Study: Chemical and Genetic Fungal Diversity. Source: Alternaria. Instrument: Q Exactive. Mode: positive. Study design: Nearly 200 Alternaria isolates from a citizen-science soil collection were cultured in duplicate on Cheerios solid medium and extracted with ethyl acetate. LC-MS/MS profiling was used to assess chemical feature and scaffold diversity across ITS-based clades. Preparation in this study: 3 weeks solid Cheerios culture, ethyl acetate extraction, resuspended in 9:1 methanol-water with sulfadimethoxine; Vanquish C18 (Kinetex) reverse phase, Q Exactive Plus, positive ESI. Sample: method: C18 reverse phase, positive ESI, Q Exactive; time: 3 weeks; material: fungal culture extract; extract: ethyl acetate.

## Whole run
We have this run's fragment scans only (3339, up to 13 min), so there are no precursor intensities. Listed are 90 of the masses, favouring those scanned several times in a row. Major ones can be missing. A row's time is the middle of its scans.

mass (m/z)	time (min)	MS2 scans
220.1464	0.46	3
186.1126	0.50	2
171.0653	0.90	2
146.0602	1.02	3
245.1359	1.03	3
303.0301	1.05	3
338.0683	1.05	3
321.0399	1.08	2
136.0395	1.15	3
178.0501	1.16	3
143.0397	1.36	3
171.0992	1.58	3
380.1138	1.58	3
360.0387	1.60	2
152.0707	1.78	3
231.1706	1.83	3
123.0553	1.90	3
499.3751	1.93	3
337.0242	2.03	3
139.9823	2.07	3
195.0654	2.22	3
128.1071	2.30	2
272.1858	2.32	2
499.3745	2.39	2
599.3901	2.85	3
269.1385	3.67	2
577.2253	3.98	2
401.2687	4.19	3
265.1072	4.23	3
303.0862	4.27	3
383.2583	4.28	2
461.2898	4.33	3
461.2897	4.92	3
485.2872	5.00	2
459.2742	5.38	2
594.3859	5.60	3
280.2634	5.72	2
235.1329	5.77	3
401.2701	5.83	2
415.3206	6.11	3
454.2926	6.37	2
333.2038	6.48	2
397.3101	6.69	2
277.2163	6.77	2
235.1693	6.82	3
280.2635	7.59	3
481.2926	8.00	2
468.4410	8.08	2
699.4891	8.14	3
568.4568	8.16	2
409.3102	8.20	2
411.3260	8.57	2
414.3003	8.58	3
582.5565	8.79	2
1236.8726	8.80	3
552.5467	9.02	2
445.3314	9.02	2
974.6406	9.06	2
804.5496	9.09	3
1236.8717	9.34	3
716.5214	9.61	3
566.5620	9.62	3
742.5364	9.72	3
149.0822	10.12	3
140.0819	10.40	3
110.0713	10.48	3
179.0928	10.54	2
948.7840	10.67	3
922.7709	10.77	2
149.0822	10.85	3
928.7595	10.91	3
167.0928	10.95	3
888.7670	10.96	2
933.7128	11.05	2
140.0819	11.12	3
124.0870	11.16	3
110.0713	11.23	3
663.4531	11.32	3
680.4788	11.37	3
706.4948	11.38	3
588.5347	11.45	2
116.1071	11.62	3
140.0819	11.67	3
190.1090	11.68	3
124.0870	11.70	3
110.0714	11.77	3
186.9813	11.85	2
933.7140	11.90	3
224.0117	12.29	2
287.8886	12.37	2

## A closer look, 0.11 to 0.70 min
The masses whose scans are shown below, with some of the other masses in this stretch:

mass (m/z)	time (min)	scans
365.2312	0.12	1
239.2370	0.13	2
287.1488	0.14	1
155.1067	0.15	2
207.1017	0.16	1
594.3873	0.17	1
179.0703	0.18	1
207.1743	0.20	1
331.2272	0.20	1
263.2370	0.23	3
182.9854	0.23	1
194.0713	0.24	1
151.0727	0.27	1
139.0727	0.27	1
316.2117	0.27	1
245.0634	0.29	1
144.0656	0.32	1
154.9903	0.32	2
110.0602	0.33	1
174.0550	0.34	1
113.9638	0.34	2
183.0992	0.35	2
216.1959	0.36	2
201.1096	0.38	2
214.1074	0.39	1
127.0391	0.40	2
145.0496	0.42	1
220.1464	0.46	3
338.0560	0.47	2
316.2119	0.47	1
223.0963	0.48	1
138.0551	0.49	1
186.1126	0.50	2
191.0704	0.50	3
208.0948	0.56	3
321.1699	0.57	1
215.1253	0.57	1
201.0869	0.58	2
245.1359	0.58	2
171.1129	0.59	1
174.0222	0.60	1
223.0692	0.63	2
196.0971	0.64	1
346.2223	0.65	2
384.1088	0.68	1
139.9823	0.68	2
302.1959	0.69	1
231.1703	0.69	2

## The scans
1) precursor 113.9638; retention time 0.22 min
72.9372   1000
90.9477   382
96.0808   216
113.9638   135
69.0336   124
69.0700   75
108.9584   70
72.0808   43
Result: Probably not a sample metabolite as such: iron adduct ion, FeC2H4NO+. A better scan would help confirm this. Confidence 0.95.

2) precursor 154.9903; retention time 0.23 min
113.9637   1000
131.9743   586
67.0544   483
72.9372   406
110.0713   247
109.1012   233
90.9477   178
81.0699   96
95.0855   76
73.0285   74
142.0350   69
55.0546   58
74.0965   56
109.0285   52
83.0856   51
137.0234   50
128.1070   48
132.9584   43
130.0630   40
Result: Probably not a sample metabolite as such: iron adduct ion, FeC4H7N2O+. Confidence 0.95.

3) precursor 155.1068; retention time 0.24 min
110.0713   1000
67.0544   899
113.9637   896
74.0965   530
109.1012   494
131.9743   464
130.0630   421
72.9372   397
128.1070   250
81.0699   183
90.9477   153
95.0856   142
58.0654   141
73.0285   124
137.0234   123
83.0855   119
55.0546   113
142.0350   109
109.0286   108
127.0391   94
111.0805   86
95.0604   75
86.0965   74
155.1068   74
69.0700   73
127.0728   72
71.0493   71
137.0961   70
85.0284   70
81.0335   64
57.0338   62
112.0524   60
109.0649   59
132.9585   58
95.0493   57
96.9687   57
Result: Ion formula probably C9H15O2+. A better scan would help confirm this. Some main peaks are unassigned, so the spectrum may be mixed.

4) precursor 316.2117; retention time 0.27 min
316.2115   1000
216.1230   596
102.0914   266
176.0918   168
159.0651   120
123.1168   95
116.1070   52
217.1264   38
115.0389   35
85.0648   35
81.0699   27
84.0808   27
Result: [M+H]+ of C16H29NO5; best candidate, uncertain: COC(=O)CCC(=O)OCCN1C(C)(C)CC(O)CC1(C)C. Confidence 0.64.
Candidates for C16H29NO5 [M+H]+, with the chance of each: 64% COC(=O)CCC(=O)OCCN1C(C)(C)CC(O)CC1(C)C; 6% C=C(CC(=O)OC)OOCCN1C(C)(C)CC(O)CC1(C)C; 3% COC(=O)CCC(=O)OCCN1C(C)(C)CCC(O)C1(C)C; 27% not listed
Fragment ions: 81.0699 C6H9+; 84.0808 C5H10N+; 85.0648 C5H9O+; 102.0914 C5H12NO+; 115.0389 C5H7O3+; 116.1070 C6H14NO+; 123.1168 C9H15+; 159.0651 C7H11O4+; 176.0918 C7H14NO4+; 216.1230 C10H18NO4+; 316.2115 precursor

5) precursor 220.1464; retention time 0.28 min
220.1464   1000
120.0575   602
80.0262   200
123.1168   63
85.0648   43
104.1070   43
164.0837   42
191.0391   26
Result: C11H23ClNO+; most likely C11H22ClNO as [M+H]+. No structure assigned. Confidence 0.78. Likely class: Piperidines.
Candidates for C11H22ClNO [M+H]+, with the chance of each: 18% CC1(C)CC(O)CC(C)(C)N1CCCl (in silico); 82% not listed
Fragment ions: 80.0262 C2H7ClN+; 85.0648 C5H9O+; 104.1070 C5H14NO+; 120.0575 C5H11ClN+; 123.1168 C9H15+; 164.0837 C7H15ClNO+; 220.1464 precursor

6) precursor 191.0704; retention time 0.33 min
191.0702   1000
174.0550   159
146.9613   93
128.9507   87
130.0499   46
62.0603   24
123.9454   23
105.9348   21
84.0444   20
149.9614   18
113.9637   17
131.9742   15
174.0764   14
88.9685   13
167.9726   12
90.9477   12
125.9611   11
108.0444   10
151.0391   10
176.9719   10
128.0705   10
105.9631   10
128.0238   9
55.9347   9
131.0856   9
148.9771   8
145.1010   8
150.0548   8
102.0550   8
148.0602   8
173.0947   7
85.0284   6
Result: Ion formula probably C11H11O3+. A better scan would help confirm this.

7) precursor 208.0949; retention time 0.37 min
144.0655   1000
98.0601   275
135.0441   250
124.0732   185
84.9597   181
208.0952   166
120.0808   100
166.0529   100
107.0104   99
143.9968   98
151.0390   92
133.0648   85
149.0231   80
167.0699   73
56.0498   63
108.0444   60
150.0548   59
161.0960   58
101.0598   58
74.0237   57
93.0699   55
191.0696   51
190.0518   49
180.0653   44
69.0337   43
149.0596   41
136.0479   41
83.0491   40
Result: Ion formula probably C9H15NNaO3+. This ion alone may not settle the call. Confidence 0.73.
Fragment ions: 56.0498 C3H6N+; 69.0337 C4H5O+; 74.0237 C2H4NO2+; 83.0491 C5H7O+; 93.0699 C7H9+; 98.0601 C5H8NO+; 101.0598 C5H9O2+; 107.0104 C4H4NaO2+; 108.0444 C6H6NO+; 120.0808 C8H10N+; 124.0732 C5H11NNaO+; 133.0648 C9H9O+; 135.0441 C8H7O2+; 144.0655 C6H10NO3+; 149.0596 C9H9O2+; 167.0699 C9H11O3+; 208.0952 precursor

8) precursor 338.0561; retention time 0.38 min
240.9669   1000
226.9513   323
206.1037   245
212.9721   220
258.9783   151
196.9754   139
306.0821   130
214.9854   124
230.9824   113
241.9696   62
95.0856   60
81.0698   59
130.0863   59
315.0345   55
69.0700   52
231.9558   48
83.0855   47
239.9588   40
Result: Likely inorganic or metal-containing ion. Confidence 0.80.

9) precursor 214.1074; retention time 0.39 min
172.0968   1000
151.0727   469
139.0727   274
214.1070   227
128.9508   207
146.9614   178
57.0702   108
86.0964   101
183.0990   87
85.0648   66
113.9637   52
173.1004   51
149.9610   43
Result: C10H16NO4+; most likely C10H15NO4 as [M+H]+. No structure assigned. Confidence 0.75.
Fragment ions: 57.0702 C4H9+; 85.0648 C5H9O+; 86.0964 C5H12N+; 172.0968 C8H14NO3+; 214.1070 precursor

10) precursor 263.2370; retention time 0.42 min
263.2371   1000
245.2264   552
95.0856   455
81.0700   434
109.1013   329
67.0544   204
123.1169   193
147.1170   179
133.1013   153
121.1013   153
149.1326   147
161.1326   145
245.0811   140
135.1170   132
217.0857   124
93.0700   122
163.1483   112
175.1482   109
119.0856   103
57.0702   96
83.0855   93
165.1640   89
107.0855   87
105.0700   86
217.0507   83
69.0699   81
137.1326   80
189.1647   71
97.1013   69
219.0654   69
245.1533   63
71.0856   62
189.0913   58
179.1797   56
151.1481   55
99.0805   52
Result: The ion is C18H31O+. Confidence 1.00. Likely class: Fatty Acyls.
Fragment ions: 57.0702 C4H9+; 67.0544 C5H7+; 69.0699 C5H9+; 71.0856 C5H11+; 81.0700 C6H9+; 83.0855 C6H11+; 93.0700 C7H9+; 95.0856 C7H11+; 97.1013 C7H13+; 99.0805 C6H11O+; 105.0700 C8H9+; 107.0855 C8H11+; 109.1013 C8H13+; 119.0856 C9H11+; 123.1169 C9H15+; 133.1013 C10H13+; 135.1170 C10H15+; 137.1326 C10H17+; 147.1170 C11H15+; 149.1326 C11H17+; 151.1481 C11H19+; 161.1326 C12H17+; 163.1483 C12H19+; 165.1640 C12H21+; 175.1482 C13H19+; 179.1797 C13H23+; 189.1647 C14H21+; 245.2264 C18H29+; 263.2371 precursor

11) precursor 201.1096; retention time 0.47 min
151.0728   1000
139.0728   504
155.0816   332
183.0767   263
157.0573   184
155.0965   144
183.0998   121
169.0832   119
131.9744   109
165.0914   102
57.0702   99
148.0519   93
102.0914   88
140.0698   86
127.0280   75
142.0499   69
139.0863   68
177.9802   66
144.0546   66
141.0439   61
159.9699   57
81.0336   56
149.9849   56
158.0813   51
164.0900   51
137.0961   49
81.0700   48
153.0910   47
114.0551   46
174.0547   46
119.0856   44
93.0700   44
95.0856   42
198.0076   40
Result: Ion formula probably C6H13N6O2+. A better scan would help confirm this. Confidence 0.80.
Candidates for C6H12N6O2 [M+H]+, with the chance of each: 30% COCNc1nc(N)nc(NCO)n1; 70% not listed
Fragment ions: 183.0998 C6H11N6O+

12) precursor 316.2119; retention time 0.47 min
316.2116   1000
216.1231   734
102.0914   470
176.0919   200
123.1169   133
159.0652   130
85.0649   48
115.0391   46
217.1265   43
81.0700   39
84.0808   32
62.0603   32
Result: [M+H]+ of C16H29NO5; best candidate, uncertain: COC(=O)CCC(=O)OCCN1C(C)(C)CC(O)CC1(C)C. Confidence 0.63.
Candidates for C16H29NO5 [M+H]+, with the chance of each: 63% COC(=O)CCC(=O)OCCN1C(C)(C)CC(O)CC1(C)C; 6% C=C(CC(=O)OC)OOCCN1C(C)(C)CC(O)CC1(C)C; 3% COC(=O)CCC(=O)OCCN1C(C)(C)CCC(O)C1(C)C; 28% not listed
Fragment ions: 62.0603 C2H8NO+; 81.0700 C6H9+; 84.0808 C5H10N+; 85.0649 C5H9O+; 102.0914 C5H12NO+; 115.0391 C5H7O3+; 123.1169 C9H15+; 159.0652 C7H11O4+; 176.0919 C7H14NO4+; 216.1231 C10H18NO4+; 316.2116 precursor

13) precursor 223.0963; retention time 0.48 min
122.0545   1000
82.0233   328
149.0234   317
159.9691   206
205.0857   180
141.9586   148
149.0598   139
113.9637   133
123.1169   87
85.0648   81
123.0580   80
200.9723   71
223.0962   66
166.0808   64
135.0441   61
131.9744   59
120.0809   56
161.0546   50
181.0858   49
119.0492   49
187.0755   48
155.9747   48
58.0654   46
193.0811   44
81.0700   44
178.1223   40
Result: C12H15O4+; most likely C12H14O4 as [M+H]+. No structure assigned.

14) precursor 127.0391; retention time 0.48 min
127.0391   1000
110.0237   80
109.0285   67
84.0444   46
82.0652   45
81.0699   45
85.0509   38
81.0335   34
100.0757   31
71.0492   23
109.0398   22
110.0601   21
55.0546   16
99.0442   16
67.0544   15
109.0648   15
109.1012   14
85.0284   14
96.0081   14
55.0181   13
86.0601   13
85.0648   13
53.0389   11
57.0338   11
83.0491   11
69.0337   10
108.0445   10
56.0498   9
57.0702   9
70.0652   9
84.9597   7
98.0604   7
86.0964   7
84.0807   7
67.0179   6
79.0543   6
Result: Mass differences fit H2O to 109.0285, CO to 99.0442, C2H2O to 85.0284, CH2O2 to 81.0335. Small ions: 109.0285 C6H5O2+, 99.0442 C5H7O2+, 96.0081 C4H2NO2+, 85.0284 C4H5O2+, 83.0491 C5H7O+, 81.0335 C5H5O+, 79.0543 C6H7+, 71.0492 C4H7O+, 69.0337 C4H5O+, 67.0544 C5H7+, 67.0179 C4H3O+, 57.0338 C3H5O+, 55.0546 C4H7+, 55.0181 C3H3O+, 53.0389 C4H5+. Formula: undetermined. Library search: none.

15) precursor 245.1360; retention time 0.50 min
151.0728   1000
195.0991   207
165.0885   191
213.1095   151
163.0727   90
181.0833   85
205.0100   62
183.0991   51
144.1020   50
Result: Ion formula probably C8H17N6O3+. A better scan would help confirm this. Confidence 0.66.
Candidates for C8H16N6O3 [M+H]+, with the chance of each: 25% COCNc1nc(NCO)nc(NCOC)n1; 11% COCN(COC)c1nc(N)nc(NCO)n1; 64% not listed
Fragment ions: 163.0727 C6H7N6+; 165.0885 C6H9N6+; 181.0833 C6H9N6O+; 183.0991 C6H11N6O+; 195.0991 C7H11N6O+; 213.1095 C7H13N6O2+

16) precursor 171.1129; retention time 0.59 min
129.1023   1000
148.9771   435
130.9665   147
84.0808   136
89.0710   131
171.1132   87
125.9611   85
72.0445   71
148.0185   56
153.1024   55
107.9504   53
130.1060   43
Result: C8H15N2O2+; most likely C8H14N2O2 as [M+H]+. No structure assigned. Confidence 0.81.
Fragment ions: 72.0445 C3H6NO+; 84.0808 C5H10N+; 89.0710 C3H9N2O+; 129.1023 C6H13N2O+; 153.1024 C8H13N2O+; 171.1132 precursor

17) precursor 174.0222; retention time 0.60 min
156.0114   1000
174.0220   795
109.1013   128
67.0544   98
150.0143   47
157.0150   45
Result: Ion formula probably C6H8NO3S+. Confidence 0.64.
Candidates for C6H7NO3S [M+H]+, with the chance of each: 14% 2-(1-hydroxyethyl)-1,3-thiazole-4-carboxylic acid, CC(O)c1nc(C(=O)O)cs1; 86% not listed
Fragment ions: 67.0544 C5H7+; 156.0114 C6H6NO2S+; 174.0220 precursor

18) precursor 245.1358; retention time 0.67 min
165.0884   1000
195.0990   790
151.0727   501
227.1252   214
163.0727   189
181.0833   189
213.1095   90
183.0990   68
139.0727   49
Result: C8H17N6O3+; most likely C8H16N6O3 as [M+H]+. No structure assigned. Confidence 0.70.
Fragment ions: 163.0727 C6H7N6+; 165.0884 C6H9N6+; 181.0833 C6H9N6O+; 183.0990 C6H11N6O+; 195.0990 C7H11N6O+; 213.1095 C7H13N6O2+; 227.1252 C8H15N6O2+

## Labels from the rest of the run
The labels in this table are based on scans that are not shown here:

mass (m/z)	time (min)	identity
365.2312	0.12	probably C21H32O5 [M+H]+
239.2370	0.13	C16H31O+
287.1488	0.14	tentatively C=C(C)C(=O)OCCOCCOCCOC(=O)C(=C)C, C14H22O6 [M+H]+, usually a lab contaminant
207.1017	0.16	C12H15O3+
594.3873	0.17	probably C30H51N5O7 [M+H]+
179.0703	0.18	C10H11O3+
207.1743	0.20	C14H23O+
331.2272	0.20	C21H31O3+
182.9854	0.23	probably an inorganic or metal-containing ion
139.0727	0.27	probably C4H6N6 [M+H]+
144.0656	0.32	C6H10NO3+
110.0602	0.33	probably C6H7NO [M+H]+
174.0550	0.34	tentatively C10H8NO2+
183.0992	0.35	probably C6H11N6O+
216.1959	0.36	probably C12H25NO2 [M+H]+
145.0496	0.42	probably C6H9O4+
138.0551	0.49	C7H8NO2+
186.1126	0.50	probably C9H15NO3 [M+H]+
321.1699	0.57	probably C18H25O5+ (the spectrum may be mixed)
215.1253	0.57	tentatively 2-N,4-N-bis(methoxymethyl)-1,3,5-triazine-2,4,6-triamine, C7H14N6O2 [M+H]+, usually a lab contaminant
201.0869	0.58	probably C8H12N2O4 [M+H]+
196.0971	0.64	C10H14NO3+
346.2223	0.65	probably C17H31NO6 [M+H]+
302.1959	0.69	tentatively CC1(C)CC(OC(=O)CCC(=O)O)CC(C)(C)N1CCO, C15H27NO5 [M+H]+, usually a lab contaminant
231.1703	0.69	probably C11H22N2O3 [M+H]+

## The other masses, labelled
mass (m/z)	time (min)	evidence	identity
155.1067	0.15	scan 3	tentatively C9H15O2+ (the spectrum may be mixed)
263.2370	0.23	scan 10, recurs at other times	C18H31O+ (perhaps background, or a peak's tail)
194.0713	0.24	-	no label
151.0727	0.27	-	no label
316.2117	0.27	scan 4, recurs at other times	tentatively COC(=O)CCC(=O)OCCN1C(C)(C)CC(O)CC1(C)C, C16H29NO5 [M+H]+, usually a lab contaminant (perhaps background, or a peak's tail)
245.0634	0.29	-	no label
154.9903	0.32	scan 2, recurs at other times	probably an iron adduct ion (perhaps background, or a peak's tail)
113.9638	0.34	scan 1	probably an iron adduct ion
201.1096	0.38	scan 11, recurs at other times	tentatively C6H13N6O2+ (perhaps background, or a peak's tail)
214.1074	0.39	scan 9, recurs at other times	probably C10H15NO4 [M+H]+ (perhaps background, or a peak's tail)
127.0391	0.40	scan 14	no label
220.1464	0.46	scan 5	probably C11H22ClNO [M+H]+
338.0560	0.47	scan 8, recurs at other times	probably an inorganic or metal-containing ion (perhaps background, or a peak's tail)
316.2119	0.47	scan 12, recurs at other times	tentatively COC(=O)CCC(=O)OCCN1C(C)(C)CC(O)CC1(C)C, C16H29NO5 [M+H]+, usually a lab contaminant (perhaps background, or a peak's tail)
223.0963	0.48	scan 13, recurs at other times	probably C12H14O4 [M+H]+ (perhaps background, or a peak's tail)
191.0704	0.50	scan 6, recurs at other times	tentatively C11H11O3+ (perhaps background, or a peak's tail)
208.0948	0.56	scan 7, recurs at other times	tentatively C9H15NNaO3+ (perhaps background, or a peak's tail)
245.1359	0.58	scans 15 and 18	probably C8H16N6O3 [M+H]+
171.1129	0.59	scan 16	probably C8H14N2O2 [M+H]+
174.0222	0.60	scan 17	tentatively C6H8NO3S+
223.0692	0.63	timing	probably [M+Na]+ of the molecule that gives 201.0869 (C8H12N2O4)
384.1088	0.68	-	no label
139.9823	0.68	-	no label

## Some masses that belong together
- At 0.58 min, 2 masses probably come from one molecule, C8H12N2O4: 201.0869 [M+H]+ and 223.0692 [M+Na]+.